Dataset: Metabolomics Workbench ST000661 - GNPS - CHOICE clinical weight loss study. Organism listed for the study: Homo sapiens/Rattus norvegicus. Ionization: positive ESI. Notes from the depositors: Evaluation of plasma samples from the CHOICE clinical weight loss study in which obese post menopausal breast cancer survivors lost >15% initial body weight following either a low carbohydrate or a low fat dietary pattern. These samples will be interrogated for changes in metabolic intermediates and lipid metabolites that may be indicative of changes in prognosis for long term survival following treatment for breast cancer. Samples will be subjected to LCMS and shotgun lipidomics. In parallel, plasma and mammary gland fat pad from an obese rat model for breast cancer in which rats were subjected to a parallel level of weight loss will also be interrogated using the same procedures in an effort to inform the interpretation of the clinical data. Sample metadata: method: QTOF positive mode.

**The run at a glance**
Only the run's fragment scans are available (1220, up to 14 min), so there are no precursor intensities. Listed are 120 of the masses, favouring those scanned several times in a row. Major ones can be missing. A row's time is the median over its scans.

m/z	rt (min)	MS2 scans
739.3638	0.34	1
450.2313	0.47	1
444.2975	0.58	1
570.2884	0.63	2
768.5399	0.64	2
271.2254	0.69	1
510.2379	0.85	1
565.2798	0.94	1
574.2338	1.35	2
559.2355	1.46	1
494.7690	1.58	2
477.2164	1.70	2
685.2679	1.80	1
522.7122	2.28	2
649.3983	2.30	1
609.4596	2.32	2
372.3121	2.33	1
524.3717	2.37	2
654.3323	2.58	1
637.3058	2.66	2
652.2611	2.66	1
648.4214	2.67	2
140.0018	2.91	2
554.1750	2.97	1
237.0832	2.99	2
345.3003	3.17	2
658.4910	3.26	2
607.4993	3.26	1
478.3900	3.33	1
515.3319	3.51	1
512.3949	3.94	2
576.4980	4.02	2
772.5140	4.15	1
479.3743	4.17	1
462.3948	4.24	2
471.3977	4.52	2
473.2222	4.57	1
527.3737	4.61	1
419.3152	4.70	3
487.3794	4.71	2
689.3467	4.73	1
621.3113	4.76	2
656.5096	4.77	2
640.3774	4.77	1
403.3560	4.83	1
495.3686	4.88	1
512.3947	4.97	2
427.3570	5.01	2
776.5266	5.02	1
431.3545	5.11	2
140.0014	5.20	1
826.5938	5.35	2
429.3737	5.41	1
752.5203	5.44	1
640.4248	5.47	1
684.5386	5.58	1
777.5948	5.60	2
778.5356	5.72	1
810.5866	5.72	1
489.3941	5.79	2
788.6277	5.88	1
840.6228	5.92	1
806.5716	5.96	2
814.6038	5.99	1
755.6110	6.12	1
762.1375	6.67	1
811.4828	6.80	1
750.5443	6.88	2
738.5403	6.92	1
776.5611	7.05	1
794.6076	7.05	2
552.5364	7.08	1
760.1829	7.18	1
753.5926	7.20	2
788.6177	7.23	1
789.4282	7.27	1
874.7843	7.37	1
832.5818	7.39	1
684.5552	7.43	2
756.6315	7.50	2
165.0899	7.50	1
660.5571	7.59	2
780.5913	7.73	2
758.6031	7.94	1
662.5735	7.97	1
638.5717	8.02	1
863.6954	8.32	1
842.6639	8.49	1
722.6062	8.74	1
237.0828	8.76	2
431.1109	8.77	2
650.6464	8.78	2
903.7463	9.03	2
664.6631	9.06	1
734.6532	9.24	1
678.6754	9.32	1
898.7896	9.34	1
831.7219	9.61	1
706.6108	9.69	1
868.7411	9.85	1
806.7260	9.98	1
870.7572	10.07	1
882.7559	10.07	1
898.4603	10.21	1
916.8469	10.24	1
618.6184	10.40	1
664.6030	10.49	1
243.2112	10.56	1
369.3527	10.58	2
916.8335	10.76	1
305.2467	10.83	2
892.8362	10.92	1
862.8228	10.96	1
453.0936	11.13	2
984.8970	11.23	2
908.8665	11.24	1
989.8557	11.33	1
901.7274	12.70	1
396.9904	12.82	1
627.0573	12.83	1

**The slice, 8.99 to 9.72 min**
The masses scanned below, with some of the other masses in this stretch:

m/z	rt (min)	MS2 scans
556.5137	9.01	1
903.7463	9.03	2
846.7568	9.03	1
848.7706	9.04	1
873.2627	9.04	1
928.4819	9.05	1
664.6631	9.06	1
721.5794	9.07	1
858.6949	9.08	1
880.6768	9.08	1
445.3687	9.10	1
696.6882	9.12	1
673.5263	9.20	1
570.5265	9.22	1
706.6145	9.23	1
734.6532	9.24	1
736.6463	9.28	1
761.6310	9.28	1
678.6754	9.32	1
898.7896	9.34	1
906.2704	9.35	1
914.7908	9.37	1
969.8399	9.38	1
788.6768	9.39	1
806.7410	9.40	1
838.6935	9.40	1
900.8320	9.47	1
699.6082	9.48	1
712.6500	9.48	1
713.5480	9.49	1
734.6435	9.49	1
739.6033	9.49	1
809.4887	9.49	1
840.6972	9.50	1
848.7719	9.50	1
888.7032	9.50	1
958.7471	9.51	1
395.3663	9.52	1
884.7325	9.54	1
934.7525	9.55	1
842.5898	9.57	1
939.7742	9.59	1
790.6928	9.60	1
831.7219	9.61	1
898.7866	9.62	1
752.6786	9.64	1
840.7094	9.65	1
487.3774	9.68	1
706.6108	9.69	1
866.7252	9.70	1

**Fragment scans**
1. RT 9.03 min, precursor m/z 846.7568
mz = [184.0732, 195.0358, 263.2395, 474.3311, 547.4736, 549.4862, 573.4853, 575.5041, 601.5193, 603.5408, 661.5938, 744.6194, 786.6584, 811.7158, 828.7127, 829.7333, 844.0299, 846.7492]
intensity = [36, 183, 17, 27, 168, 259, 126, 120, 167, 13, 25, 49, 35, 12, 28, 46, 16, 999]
triacylglycerol; TG 50:3; C53H96O6; [M+NH4]+. Sum composition; the individual chains are not resolved.

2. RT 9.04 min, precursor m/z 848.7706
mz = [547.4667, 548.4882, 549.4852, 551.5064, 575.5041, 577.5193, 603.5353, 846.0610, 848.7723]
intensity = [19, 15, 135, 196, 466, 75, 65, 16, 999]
Fragment formulas: 577.5193 C37H69O4+, 575.5041 C37H67O4+, 551.5064 C35H67O4+. triacylglycerol; TG 50:2; C53H98O6; [M+NH4]+.

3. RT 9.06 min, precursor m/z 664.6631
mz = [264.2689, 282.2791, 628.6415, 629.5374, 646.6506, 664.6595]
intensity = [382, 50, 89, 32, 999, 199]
Peaks explained: 646.6506 C43H84NO2+, 264.2689 C18H34N+. Cer 18:1;O2/25:0, C43H85NO3, [M+H]+; ceramide by its class-specific fragments. Double-bond positions are not determined.

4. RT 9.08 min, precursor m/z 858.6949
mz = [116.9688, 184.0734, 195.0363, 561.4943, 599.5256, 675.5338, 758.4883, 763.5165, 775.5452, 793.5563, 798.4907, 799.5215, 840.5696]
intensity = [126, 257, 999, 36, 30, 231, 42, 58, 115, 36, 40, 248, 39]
C49H97NO8P+; most likely C49H96NO8P as [M+H]+. No structure assigned. A better scan would help confirm this.

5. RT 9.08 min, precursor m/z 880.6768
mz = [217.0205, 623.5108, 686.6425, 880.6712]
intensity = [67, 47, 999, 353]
Comes out with scan 4, and together they fit one molecule, C49H96NO8P, as [M+H]+ there and [M+Na]+ here. A weak lead: PC 41:1, C49H96NO8P, [M+Na]+. Another ion of the same compound would help confirm this.

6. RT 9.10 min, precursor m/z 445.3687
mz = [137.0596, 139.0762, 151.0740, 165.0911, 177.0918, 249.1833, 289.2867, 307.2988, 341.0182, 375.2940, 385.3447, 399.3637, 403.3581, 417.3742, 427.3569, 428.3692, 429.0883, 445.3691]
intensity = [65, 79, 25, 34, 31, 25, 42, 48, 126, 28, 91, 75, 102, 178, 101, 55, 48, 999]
Composition C29H49O3+; not identified further.
Ranked candidates for C29H48O3 [M+H]+: 0.10 CC(=O)Oc1cc(C)c2c(c1)CCC(C)(CCCC(C)CCCC(C)CCCC(C)C)O2; 0.04 CC(=CCC1=C(C)C(=O)C2(C)OC2(C)C1=O)CCCC(C)CCCC(C)CCCC(C)C; 0.86 other

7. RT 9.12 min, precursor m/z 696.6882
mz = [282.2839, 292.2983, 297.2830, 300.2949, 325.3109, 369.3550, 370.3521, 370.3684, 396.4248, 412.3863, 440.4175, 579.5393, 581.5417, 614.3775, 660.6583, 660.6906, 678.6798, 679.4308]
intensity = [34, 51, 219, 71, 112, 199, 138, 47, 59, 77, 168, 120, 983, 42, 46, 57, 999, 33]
Precursor loses H2O to 678.6798. Ranked ion formulas (unconfirmed): C44H90NO4+ 0.89. If right, neutral C44H89NO4, [M+H]+.

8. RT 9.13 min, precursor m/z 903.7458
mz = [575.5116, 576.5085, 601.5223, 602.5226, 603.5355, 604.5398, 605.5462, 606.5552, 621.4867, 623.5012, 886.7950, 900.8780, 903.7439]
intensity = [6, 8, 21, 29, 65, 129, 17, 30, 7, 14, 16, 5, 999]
Ion formula probably C55H100NO8+. The selected precursor is its M+1 isotope peak.

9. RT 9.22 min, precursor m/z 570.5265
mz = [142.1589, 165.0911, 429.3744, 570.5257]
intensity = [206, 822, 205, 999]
Composition C38H68NO2+; not identified further. Class: Prenol lipids.

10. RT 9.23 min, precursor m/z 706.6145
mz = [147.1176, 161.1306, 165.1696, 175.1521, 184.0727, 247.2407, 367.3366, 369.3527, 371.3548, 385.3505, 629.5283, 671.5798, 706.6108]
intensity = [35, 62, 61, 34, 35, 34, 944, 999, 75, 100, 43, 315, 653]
[M+NH4]+ of CE 20:4;O, C47H76O3.

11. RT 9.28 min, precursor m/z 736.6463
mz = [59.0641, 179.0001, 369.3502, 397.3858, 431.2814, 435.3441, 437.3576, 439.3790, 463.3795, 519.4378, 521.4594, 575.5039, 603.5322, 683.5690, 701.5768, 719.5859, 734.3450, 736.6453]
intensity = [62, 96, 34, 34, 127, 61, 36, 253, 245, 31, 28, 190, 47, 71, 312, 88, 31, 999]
Assigned ions: 463.3795 C29H51O4+, 439.3790 C27H51O4+. [M+NH4]+ of TG 42:2, C45H82O6 (rule-based lipid annotation).

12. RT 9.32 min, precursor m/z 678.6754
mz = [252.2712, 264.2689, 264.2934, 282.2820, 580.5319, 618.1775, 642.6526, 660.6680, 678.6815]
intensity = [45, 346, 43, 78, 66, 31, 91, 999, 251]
[M+H]+ of Cer 18:1;O2/26:0, C44H87NO3 (rule-based lipid annotation). Double-bond positions are not determined.

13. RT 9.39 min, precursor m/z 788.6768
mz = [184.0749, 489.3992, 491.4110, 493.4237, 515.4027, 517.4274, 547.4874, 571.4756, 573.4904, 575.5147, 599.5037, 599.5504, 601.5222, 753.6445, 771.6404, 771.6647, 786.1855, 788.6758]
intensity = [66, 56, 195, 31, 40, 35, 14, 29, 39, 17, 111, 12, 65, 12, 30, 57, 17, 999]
Fragment formulas: 601.5222 C39H69O4+, 599.5037 C39H67O4+, 491.4110 C31H55O4+. triacylglycerol; TG 46:4; C49H86O6; [M+NH4]+. Sum composition; the individual chains are not resolved.

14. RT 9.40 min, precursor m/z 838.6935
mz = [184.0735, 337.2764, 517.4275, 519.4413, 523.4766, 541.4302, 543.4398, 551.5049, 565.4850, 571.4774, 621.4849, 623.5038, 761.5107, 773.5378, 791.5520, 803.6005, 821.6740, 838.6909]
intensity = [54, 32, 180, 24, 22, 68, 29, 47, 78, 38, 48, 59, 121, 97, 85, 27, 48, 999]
Fragments: 623.5038 C41H67O4+, 565.4850 C35H65O5+, 517.4275 C33H57O4+. triacylglycerol; TG 50:7; C53H88O6; [M+NH4]+. Sum composition; the individual chains are not resolved.

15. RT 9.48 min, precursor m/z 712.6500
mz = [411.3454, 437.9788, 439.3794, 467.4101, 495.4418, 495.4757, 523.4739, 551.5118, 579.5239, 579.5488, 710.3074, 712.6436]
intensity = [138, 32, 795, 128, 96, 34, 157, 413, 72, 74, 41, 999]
Lipid: TG 40:0 (C43H82O6, [M+NH4]+). Sum composition; the individual chains are not resolved.

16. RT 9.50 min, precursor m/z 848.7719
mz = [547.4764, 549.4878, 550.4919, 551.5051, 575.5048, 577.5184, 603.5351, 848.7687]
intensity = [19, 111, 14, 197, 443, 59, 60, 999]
[M+NH4]+ of TG 50:2, C53H98O6 (rule-based lipid annotation).

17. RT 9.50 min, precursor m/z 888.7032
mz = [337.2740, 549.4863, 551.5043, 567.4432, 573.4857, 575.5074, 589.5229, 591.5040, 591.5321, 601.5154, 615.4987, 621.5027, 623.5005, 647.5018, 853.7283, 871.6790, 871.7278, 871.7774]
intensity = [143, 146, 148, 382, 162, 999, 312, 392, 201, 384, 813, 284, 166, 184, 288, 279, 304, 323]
Precursor loses NH3 to 871.6790. Composition C57H94NO6+; not identified further. Class: Glycerolipids. A better scan would help confirm this.

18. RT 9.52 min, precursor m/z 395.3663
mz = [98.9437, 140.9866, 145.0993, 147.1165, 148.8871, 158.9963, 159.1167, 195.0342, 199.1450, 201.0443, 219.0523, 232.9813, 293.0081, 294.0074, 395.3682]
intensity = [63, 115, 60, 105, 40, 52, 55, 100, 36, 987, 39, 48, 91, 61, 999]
Low-mass fragments fit 159.1167 C12H15+, 147.1165 C11H15+.

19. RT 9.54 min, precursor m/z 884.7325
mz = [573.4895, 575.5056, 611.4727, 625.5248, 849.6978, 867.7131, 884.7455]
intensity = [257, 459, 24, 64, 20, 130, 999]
Fragment formulas: 867.7131 C55H95O7+, 849.6978 C55H93O6+, 575.5056 C37H67O4+, 573.4895 C37H65O4+. Ion formula probably C55H98NO7+.

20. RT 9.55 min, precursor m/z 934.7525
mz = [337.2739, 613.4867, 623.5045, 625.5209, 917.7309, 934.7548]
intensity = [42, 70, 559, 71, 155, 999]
Assigned ions: 625.5209 C41H69O4+, 623.5045 C41H67O4+, 337.2739 C21H37O3+. C59H100NO7+; most likely C59H96O7 as [M+NH4]+. No structure assigned.

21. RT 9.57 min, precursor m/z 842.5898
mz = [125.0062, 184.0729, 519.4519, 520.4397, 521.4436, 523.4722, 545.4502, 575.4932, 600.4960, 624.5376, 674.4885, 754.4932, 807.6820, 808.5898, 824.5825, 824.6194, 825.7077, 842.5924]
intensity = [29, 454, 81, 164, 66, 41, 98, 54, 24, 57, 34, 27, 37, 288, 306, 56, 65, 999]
Precursor loses H2O to 824.5825. Fragment formulas: 824.5825 C46H83NO9P+, 520.4397 C32H58NO4+, 519.4519 C30H64O4P+, 184.0729 C5H15NO4P+. Ion formula probably C46H85NO10P+. Class: Glycerophospholipids.

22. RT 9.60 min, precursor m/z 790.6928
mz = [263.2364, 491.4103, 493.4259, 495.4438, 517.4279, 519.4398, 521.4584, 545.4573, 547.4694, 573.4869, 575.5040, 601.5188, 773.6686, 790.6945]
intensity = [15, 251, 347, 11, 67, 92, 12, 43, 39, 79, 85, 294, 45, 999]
Level 3: TG 46:3 | C49H88O6 | [M+NH4]+. Sum composition; the individual chains are not resolved.

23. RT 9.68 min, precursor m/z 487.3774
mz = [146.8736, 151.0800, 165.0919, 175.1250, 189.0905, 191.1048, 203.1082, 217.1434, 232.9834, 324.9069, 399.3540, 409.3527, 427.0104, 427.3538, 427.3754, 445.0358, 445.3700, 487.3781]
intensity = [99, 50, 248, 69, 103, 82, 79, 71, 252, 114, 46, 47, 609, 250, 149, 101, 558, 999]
Ion formula probably C31H51O4+. A better scan would help confirm this.

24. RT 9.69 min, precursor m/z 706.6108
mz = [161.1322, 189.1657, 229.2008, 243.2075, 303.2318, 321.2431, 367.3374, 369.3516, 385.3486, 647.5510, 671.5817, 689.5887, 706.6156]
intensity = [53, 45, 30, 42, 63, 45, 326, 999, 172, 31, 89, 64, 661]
[M+NH4]+ of CE 20:4;O, C47H76O3.

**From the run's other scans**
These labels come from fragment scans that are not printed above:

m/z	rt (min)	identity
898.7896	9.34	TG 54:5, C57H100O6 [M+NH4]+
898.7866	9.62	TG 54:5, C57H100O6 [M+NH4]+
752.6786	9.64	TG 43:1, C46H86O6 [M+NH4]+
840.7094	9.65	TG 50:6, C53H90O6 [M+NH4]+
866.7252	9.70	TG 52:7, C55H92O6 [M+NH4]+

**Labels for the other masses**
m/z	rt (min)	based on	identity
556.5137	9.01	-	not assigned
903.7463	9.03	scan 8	perhaps an isotope peak of C55H100NO8+
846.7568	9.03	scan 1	TG 50:3, C53H96O6 [M+NH4]+
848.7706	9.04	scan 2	TG 50:2, C53H98O6 [M+NH4]+
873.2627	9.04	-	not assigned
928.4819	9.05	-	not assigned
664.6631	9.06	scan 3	Cer 18:1;O2/25:0, C43H85NO3 [M+H]+
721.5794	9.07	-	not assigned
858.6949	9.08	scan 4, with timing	probably [M+H]+ of the molecule that gives 880.6768 (tentatively PC 41:1)
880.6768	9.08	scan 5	tentatively PC 41:1, C49H96NO8P [M+Na]+
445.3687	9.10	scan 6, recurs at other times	C29H49O3+ (perhaps background, or a peak's tail)
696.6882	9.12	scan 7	not assigned
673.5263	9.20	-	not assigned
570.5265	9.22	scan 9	C38H68NO2+
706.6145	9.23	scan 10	CE 20:4;O, C47H76O3 [M+NH4]+
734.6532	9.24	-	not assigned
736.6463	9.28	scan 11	TG 42:2, C45H82O6 [M+NH4]+
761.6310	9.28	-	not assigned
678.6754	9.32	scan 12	Cer 18:1;O2/26:0, C44H87NO3 [M+H]+
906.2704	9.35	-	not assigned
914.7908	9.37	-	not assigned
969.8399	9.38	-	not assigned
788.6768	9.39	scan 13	TG 46:4, C49H86O6 [M+NH4]+
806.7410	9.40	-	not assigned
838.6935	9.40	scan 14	TG 50:7, C53H88O6 [M+NH4]+
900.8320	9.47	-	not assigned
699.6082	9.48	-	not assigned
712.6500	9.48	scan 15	TG 40:0, C43H82O6 [M+NH4]+
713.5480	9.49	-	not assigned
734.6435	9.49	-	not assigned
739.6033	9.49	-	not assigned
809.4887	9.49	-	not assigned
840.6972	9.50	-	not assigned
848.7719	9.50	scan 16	TG 50:2, C53H98O6 [M+NH4]+
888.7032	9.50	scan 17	probably C57H94NO6+
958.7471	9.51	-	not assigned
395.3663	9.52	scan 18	not assigned
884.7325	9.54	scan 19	tentatively C55H98NO7+
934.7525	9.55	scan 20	probably C59H96O7 [M+NH4]+
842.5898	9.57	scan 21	tentatively C46H85NO10P+
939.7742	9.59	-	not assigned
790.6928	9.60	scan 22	TG 46:3, C49H88O6 [M+NH4]+
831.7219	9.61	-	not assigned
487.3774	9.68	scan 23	tentatively C31H51O4+
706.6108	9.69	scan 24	CE 20:4;O, C47H76O3 [M+NH4]+

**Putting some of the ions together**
- At 9.08 min, 2 masses probably come from one molecule, tentatively PC 41:1 (C49H96NO8P): 880.6768 [M+Na]+ and 858.6949 [M+H]+.